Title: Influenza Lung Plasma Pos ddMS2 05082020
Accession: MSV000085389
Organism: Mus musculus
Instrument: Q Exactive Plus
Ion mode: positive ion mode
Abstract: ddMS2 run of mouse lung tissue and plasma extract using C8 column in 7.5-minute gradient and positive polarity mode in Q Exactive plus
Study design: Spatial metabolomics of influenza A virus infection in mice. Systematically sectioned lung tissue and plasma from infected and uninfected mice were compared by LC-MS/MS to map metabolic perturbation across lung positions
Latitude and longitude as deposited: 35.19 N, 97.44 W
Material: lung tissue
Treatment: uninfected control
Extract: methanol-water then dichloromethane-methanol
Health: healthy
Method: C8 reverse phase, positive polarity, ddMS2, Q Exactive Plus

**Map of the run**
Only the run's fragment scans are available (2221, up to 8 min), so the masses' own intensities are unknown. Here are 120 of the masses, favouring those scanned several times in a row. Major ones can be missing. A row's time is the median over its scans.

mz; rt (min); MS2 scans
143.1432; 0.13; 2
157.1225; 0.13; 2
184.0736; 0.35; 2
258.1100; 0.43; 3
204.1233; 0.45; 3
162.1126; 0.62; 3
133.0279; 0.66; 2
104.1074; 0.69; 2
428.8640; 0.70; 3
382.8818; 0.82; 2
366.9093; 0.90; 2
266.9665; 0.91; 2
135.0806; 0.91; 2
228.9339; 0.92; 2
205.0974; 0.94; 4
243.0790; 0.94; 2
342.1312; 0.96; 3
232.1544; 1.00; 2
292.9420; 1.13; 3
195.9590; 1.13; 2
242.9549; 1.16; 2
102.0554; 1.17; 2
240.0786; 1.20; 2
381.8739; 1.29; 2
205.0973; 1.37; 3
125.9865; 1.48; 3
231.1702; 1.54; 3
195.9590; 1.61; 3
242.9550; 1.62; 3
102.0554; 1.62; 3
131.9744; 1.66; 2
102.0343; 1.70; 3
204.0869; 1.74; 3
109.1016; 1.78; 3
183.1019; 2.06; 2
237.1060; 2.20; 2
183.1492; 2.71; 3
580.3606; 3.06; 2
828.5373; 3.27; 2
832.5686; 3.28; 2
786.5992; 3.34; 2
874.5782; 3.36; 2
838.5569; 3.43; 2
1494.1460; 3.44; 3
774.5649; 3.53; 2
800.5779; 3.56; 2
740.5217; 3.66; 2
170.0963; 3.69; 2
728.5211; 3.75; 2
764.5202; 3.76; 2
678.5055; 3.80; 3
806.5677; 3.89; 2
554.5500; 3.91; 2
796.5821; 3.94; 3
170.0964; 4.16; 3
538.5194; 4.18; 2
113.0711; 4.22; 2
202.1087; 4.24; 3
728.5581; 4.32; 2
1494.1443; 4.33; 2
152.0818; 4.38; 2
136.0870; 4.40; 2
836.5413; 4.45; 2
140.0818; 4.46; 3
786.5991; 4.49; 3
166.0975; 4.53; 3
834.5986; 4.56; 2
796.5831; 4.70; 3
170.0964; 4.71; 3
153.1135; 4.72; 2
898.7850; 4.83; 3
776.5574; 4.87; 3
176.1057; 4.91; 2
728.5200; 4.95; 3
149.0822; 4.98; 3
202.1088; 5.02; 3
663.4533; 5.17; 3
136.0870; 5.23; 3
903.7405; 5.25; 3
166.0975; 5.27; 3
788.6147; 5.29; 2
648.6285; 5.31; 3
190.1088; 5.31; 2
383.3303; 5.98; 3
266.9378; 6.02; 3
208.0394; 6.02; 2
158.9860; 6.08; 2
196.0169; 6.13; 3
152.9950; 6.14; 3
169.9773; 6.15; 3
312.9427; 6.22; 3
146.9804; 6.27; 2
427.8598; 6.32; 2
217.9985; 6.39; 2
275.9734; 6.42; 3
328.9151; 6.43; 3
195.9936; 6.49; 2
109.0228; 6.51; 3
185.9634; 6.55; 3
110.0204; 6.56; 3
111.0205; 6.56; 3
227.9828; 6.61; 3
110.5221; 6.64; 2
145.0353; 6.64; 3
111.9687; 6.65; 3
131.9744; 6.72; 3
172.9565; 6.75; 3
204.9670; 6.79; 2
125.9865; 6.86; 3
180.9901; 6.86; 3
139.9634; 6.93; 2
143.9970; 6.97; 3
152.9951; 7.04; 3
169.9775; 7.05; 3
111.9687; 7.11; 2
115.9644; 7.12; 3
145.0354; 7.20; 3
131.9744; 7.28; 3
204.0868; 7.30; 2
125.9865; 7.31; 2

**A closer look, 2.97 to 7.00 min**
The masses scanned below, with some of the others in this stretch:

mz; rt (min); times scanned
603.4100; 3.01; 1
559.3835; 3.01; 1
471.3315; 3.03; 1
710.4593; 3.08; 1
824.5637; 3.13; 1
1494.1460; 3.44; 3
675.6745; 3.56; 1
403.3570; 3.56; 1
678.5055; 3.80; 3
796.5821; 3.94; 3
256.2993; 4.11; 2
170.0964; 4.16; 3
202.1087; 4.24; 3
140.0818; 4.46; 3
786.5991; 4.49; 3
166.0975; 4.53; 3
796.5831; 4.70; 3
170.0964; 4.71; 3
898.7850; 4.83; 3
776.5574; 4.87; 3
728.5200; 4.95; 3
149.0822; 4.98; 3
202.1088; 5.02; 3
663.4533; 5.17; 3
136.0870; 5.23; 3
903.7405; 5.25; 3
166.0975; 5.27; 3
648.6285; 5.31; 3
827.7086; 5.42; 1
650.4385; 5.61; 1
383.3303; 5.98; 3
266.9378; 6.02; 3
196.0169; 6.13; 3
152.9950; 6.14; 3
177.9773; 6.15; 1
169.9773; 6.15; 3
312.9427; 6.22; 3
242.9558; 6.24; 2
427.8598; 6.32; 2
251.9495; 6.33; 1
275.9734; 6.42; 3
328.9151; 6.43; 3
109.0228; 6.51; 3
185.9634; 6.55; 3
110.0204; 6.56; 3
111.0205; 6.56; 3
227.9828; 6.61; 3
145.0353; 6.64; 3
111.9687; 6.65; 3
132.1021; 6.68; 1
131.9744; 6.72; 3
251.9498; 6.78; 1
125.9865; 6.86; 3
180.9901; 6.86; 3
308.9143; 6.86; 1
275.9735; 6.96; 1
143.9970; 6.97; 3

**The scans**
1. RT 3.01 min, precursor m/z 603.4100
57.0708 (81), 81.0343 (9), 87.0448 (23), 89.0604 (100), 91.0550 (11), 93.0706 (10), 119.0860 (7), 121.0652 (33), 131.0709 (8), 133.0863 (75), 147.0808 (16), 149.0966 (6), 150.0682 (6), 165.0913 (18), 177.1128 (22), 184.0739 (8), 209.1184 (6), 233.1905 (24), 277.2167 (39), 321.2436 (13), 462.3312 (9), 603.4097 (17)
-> [M+H]+ of C32H58O10; best candidate, uncertain: Igepal CA, CC(C)(C)CC(C)(C)c1ccc(OCCOCCOCCOCCOCCOCCOCCOCCOCCO)cc1. Confidence 0.57. Likely class: Benzene and substituted derivatives.
Ranked candidates for C32H58O10 [M+H]+:
Igepal CA, CC(C)(C)CC(C)(C)c1ccc(OCCOCCOCCOCCOCCOCCOCCOCCOCCO)cc1, p=0.57
something else, p=0.43
Peak assignments:
603.4097 C32H59O10+ precursor
321.2436 C20H33O3+
277.2167 C18H29O2+
233.1905 C16H25O+
209.1184 C12H17O3+
177.1128 C8H17O4+
165.0913 C10H13O2+
149.0966 C10H13O+
147.0808 C10H11O+
133.0863 C6H13O3+
131.0709 C6H11O3+
121.0652 C8H9O+
119.0860 C9H11+
93.0706 C7H9+
91.0550 C7H7+
89.0604 C4H9O2+
87.0448 C4H7O2+
81.0343 C5H5O+
57.0708 C4H9+

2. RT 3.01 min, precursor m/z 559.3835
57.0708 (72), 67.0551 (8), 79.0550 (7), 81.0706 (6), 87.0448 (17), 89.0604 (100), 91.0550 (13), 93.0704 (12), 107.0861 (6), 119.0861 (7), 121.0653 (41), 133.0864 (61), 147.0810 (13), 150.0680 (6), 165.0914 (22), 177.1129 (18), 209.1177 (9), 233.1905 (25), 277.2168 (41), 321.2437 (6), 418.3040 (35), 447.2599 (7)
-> [M+H]+ of C30H54O9; best candidate, uncertain: Anapoe-X-114, CC(C)(C)CC(C)(C)c1ccc(OCCOCCOCCOCCOCCOCCOCCOCCO)cc1. Confidence 0.68. Likely class: Benzene and substituted derivatives.
Ranked candidates for C30H54O9 [M+H]+:
Anapoe-X-114, CC(C)(C)CC(C)(C)c1ccc(OCCOCCOCCOCCOCCOCCOCCOCCO)cc1, p=0.68
something else, p=0.32
Peak assignments:
447.2599 C22H39O9+ (loss of C8H16)
321.2437 C20H33O3+
277.2168 C18H29O2+
233.1905 C16H25O+
209.1177 C12H17O3+
177.1129 C8H17O4+
165.0914 C10H13O2+
147.0810 C10H11O+
133.0864 C6H13O3+
121.0653 C8H9O+
119.0861 C9H11+
107.0861 C8H11+
93.0704 C7H9+
91.0550 C7H7+
89.0604 C4H9O2+
87.0448 C4H7O2+
81.0706 C6H9+
79.0550 C6H7+
67.0551 C5H7+
57.0708 C4H9+

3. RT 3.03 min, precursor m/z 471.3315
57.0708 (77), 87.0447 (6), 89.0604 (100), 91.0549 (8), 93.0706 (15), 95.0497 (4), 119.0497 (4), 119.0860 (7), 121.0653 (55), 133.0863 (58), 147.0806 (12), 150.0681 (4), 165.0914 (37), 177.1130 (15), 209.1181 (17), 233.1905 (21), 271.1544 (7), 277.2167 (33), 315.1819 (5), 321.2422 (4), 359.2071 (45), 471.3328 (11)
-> [M+H]+ of C26H46O7, probably CC(C)(C)CC(C)(C)c1ccc(OCCOCCOCCOCCOCCOCCO)cc1. Confidence 0.76. Likely class: Benzene and substituted derivatives.
Ranked candidates for C26H46O7 [M+H]+:
CC(C)(C)CC(C)(C)c1ccc(OCCOCCOCCOCCOCCOCCO)cc1, p=0.76
something else, p=0.24
Peak assignments:
471.3328 C26H47O7+ precursor
359.2071 C18H31O7+ (loss of C8H16)
315.1819 C16H27O6+ (loss of C10H20O)
277.2167 C18H29O2+ (loss of C8H18O5)
271.1544 C14H23O5+
233.1905 C16H25O+
209.1181 C12H17O3+
165.0914 C10H13O2+
147.0806 C10H11O+
121.0653 C8H9O+
119.0860 C9H11+
119.0497 C8H7O+
95.0497 C6H7O+
93.0706 C7H9+
91.0549 C7H7+
87.0447 C4H7O2+
57.0708 C4H9+

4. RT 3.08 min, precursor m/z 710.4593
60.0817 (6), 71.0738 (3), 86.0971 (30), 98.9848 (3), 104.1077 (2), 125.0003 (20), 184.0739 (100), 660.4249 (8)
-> Tentative composition C35H69NO11P+. Another ion of the same compound would help confirm this. Confidence 0.55.
Peak assignments:
660.4249 C34H63NO9P+
184.0739 C5H15NO4P+
125.0003 C2H6O4P+
86.0971 C5H12N+
60.0817 C3H10N+

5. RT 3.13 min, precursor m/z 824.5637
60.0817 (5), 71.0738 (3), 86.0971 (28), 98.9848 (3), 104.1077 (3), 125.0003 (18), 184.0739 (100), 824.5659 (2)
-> Small ions: 86.0971 C5H12N+, 60.0817 C3H10N+. No formula scored well. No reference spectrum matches.

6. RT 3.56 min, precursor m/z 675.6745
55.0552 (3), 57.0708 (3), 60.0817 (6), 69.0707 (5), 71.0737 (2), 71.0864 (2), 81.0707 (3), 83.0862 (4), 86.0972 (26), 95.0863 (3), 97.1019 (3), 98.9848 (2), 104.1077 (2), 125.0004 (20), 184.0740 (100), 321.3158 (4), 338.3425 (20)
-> Small ions: 86.0972 C5H12N+, 60.0817 C3H10N+. No formula scored well. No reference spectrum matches.

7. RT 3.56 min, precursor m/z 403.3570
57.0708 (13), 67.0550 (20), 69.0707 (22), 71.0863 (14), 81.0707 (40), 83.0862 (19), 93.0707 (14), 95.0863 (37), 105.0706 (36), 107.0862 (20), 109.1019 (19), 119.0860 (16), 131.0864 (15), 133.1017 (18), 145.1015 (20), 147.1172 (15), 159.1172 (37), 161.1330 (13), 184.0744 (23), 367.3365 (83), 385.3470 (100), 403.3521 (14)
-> C27H47O2+; most likely C27H46O2 as [M+H]+. No structure assigned. Confidence 0.82. Likely class: Steroids and steroid derivatives.
Ranked candidates for C27H46O2 [M+H]+:
CC(C)CCCC(C)C1CCC2C3CC4OC45CC(O)CCC5(C)C3CCC12C, p=0.24
4beta-hydroxy-cholesterol (LMST01010014), CC(C)CCCC(C)C1CCC2C3CC=C4C(O)C(O)CCC4(C)C3CCC12C, p=0.12
5Alpha-Cholestan-3Beta-Ol-6-One, CC(C)CCCC(C)C1CCC2C3CC(=O)C4CC(O)CCC4(C)C3CCC12C, p=0.07
CC(C)CCCC(C)C1CC(O)C2C3=C(CCC12C)C1(C)CCC(O)CC1CC3, p=0.05
CC(C)CCCC(C)C1CCC2C3CC(=O)C4CCC(O)CC4(C)C3CCC12C, p=0.03
something else, p=0.49
Peak assignments:
367.3365 C27H43+ (loss of 2 H2O)
161.1330 C12H17+
159.1172 C12H15+
147.1172 C11H15+
145.1015 C11H13+
133.1017 C10H13+
131.0864 C10H11+
119.0860 C9H11+
109.1019 C8H13+
107.0862 C8H11+
105.0706 C8H9+
95.0863 C7H11+
93.0707 C7H9+
83.0862 C6H11+
81.0707 C6H9+
71.0863 C5H11+
69.0707 C5H9+
67.0550 C5H7+
57.0708 C4H9+

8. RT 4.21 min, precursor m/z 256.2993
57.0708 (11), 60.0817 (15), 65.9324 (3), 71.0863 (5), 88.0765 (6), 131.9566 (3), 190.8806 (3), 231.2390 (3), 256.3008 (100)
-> Likely Trimethyltetradecylammonium, CCCCCCCCCCCCCC[N+](C)(C)C or a close isomer (C17H38N, [M]+). Confidence 0.83. Likely class: Organonitrogen compounds. A better scan would help confirm this.
Peak assignments:
256.3008 C17H38N+ precursor
71.0863 C5H11+ (loss of C12H27N)
60.0817 C3H10N+ (loss of C14H28)
57.0708 C4H9+ (loss of C13H29N)

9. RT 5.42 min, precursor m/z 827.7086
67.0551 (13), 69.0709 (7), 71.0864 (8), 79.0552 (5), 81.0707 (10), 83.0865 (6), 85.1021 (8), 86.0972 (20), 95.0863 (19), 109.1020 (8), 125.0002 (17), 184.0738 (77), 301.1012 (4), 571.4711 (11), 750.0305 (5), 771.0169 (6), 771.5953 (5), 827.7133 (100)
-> Small ions: 109.1020 C8H13+, 95.0863 C7H11+, 86.0972 C5H12N+, 85.1021 C6H13+, 83.0865 C6H11+, 81.0707 C6H9+, 79.0552 C6H7+, 71.0864 C5H11+, 69.0709 C5H9+, 67.0551 C5H7+. No formula scored well. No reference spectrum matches.

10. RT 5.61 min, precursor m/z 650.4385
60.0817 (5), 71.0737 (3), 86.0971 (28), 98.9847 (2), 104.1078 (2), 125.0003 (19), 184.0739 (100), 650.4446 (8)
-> Probably PC 25:1;O, C33H65NO9P, as [M]+. Confidence 0.70.
Peak assignments:
650.4446 C33H65NO9P+ precursor
184.0739 C5H15NO4P+
125.0003 C2H6O4P+
86.0971 C5H12N+
60.0817 C3H10N+

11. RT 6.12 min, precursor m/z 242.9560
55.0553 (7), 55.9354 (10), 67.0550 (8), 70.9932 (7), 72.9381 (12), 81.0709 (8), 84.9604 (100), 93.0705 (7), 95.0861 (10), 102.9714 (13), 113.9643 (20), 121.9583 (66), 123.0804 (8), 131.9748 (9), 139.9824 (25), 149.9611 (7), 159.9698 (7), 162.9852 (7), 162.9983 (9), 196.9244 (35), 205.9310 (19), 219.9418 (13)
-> Likely inorganic or metal-containing ion. Confidence 0.65.

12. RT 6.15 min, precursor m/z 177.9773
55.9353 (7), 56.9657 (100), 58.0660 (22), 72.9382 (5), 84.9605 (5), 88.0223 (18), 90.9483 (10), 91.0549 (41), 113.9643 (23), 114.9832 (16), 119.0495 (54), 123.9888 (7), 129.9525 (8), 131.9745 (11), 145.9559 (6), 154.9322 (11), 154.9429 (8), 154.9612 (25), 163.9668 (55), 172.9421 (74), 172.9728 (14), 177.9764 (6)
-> Likely inorganic or metal-containing ion. Confidence 0.65.

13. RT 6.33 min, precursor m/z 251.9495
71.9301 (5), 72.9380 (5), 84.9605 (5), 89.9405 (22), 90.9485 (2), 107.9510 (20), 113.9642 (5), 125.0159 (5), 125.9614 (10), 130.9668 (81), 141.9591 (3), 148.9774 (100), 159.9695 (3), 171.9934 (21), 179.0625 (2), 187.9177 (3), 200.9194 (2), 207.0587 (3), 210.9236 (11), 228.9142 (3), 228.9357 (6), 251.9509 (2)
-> Likely inorganic or metal-containing ion. Confidence 0.80.

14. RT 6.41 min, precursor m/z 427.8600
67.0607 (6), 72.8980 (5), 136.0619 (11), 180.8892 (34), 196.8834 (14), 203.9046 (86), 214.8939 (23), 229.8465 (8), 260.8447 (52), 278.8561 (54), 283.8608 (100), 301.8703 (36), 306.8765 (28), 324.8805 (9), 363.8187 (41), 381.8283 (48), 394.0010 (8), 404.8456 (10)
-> Likely inorganic or metal-containing ion. Confidence 0.80.

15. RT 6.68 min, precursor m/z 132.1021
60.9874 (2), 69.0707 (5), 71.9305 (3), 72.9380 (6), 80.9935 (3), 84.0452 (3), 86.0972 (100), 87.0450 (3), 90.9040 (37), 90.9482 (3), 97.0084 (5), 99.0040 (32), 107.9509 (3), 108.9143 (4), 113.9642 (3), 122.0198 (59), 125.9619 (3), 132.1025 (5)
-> C6H14NO2+; most likely C6H13NO2 as [M+H]+. No structure assigned. Some main peaks are unassigned, so the spectrum may be mixed.

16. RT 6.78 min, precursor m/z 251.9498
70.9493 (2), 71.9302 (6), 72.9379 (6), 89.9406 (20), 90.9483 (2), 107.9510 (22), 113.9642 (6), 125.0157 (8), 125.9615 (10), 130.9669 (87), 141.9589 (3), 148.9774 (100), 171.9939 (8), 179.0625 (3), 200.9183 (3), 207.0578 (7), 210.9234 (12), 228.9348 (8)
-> Likely inorganic or metal-containing ion. Confidence 0.80.

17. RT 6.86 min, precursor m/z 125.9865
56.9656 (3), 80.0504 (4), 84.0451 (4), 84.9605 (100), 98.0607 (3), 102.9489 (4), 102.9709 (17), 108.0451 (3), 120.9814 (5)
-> Reads as calcium adduct ion (CaC3H4NO2+). Confidence 0.65.

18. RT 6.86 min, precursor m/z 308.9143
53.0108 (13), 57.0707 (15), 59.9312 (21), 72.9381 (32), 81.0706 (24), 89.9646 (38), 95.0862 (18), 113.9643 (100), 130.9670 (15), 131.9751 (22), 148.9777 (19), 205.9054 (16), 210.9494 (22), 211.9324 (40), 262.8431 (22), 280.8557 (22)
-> Likely inorganic or metal-containing ion. Confidence 0.80.

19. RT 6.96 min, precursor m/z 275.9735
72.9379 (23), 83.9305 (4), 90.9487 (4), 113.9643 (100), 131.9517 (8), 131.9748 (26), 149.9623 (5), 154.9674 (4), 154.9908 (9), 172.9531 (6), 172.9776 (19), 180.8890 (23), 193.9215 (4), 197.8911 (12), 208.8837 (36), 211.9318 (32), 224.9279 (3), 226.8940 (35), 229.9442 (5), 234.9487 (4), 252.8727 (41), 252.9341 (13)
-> Likely inorganic or metal-containing ion. Confidence 0.80.

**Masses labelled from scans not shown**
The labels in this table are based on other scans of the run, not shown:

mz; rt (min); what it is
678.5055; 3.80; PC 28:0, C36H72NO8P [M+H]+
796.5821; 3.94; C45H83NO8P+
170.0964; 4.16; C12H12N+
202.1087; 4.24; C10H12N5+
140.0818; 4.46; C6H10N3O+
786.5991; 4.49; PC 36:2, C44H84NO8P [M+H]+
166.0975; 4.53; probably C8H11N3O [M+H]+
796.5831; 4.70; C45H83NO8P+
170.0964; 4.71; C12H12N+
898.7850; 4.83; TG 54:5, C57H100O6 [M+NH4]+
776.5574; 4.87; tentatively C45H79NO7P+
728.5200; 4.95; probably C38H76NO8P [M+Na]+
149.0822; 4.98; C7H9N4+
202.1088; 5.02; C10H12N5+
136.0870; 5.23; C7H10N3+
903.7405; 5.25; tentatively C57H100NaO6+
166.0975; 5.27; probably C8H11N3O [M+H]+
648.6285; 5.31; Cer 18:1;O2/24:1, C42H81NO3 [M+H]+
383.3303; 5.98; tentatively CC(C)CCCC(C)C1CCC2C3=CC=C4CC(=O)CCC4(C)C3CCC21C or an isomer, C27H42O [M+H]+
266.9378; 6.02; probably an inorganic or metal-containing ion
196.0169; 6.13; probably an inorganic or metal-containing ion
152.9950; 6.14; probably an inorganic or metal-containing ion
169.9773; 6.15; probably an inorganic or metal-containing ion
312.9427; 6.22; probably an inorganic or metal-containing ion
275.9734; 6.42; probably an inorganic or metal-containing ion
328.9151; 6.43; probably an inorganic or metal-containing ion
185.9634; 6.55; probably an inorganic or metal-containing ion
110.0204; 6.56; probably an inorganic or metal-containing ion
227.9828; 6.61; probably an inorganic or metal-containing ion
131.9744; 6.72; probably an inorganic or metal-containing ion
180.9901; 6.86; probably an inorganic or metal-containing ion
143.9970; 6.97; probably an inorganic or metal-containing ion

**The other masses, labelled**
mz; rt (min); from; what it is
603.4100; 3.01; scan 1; tentatively Igepal CA, C32H58O10 [M+H]+, usually a lab contaminant
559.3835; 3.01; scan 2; tentatively Anapoe-X-114, C30H54O9 [M+H]+, usually a lab contaminant
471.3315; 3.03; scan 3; likely CC(C)(C)CC(C)(C)c1ccc(OCCOCCOCCOCCOCCOCCO)cc1, C26H46O7 [M+H]+, usually a lab contaminant
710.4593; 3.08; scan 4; tentatively C35H69NO11P+
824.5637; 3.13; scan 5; not assigned
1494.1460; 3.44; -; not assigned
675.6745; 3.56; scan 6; not assigned
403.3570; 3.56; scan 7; probably C27H46O2 [M+H]+
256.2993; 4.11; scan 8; likely Trimethyltetradecylammonium or an isomer, C17H38N [M]+, usually a lab contaminant
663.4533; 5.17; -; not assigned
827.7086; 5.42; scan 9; not assigned
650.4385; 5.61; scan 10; likely PC 25:1;O, C33H65NO9P [M]+
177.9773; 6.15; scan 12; probably an inorganic or metal-containing ion
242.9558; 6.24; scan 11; probably an inorganic or metal-containing ion
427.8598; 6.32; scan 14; probably an inorganic or metal-containing ion
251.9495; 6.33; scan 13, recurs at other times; probably an inorganic or metal-containing ion (perhaps background, or a peak's tail)
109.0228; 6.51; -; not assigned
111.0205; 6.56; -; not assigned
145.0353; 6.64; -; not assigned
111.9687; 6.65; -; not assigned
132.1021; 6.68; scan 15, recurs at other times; probably C6H13NO2 [M+H]+ (the spectrum may be mixed) (perhaps background, or a peak's tail)
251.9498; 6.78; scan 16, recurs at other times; probably an inorganic or metal-containing ion (perhaps background, or a peak's tail)
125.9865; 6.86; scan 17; probably a calcium adduct ion
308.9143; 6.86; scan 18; probably an inorganic or metal-containing ion
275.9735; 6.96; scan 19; probably an inorganic or metal-containing ion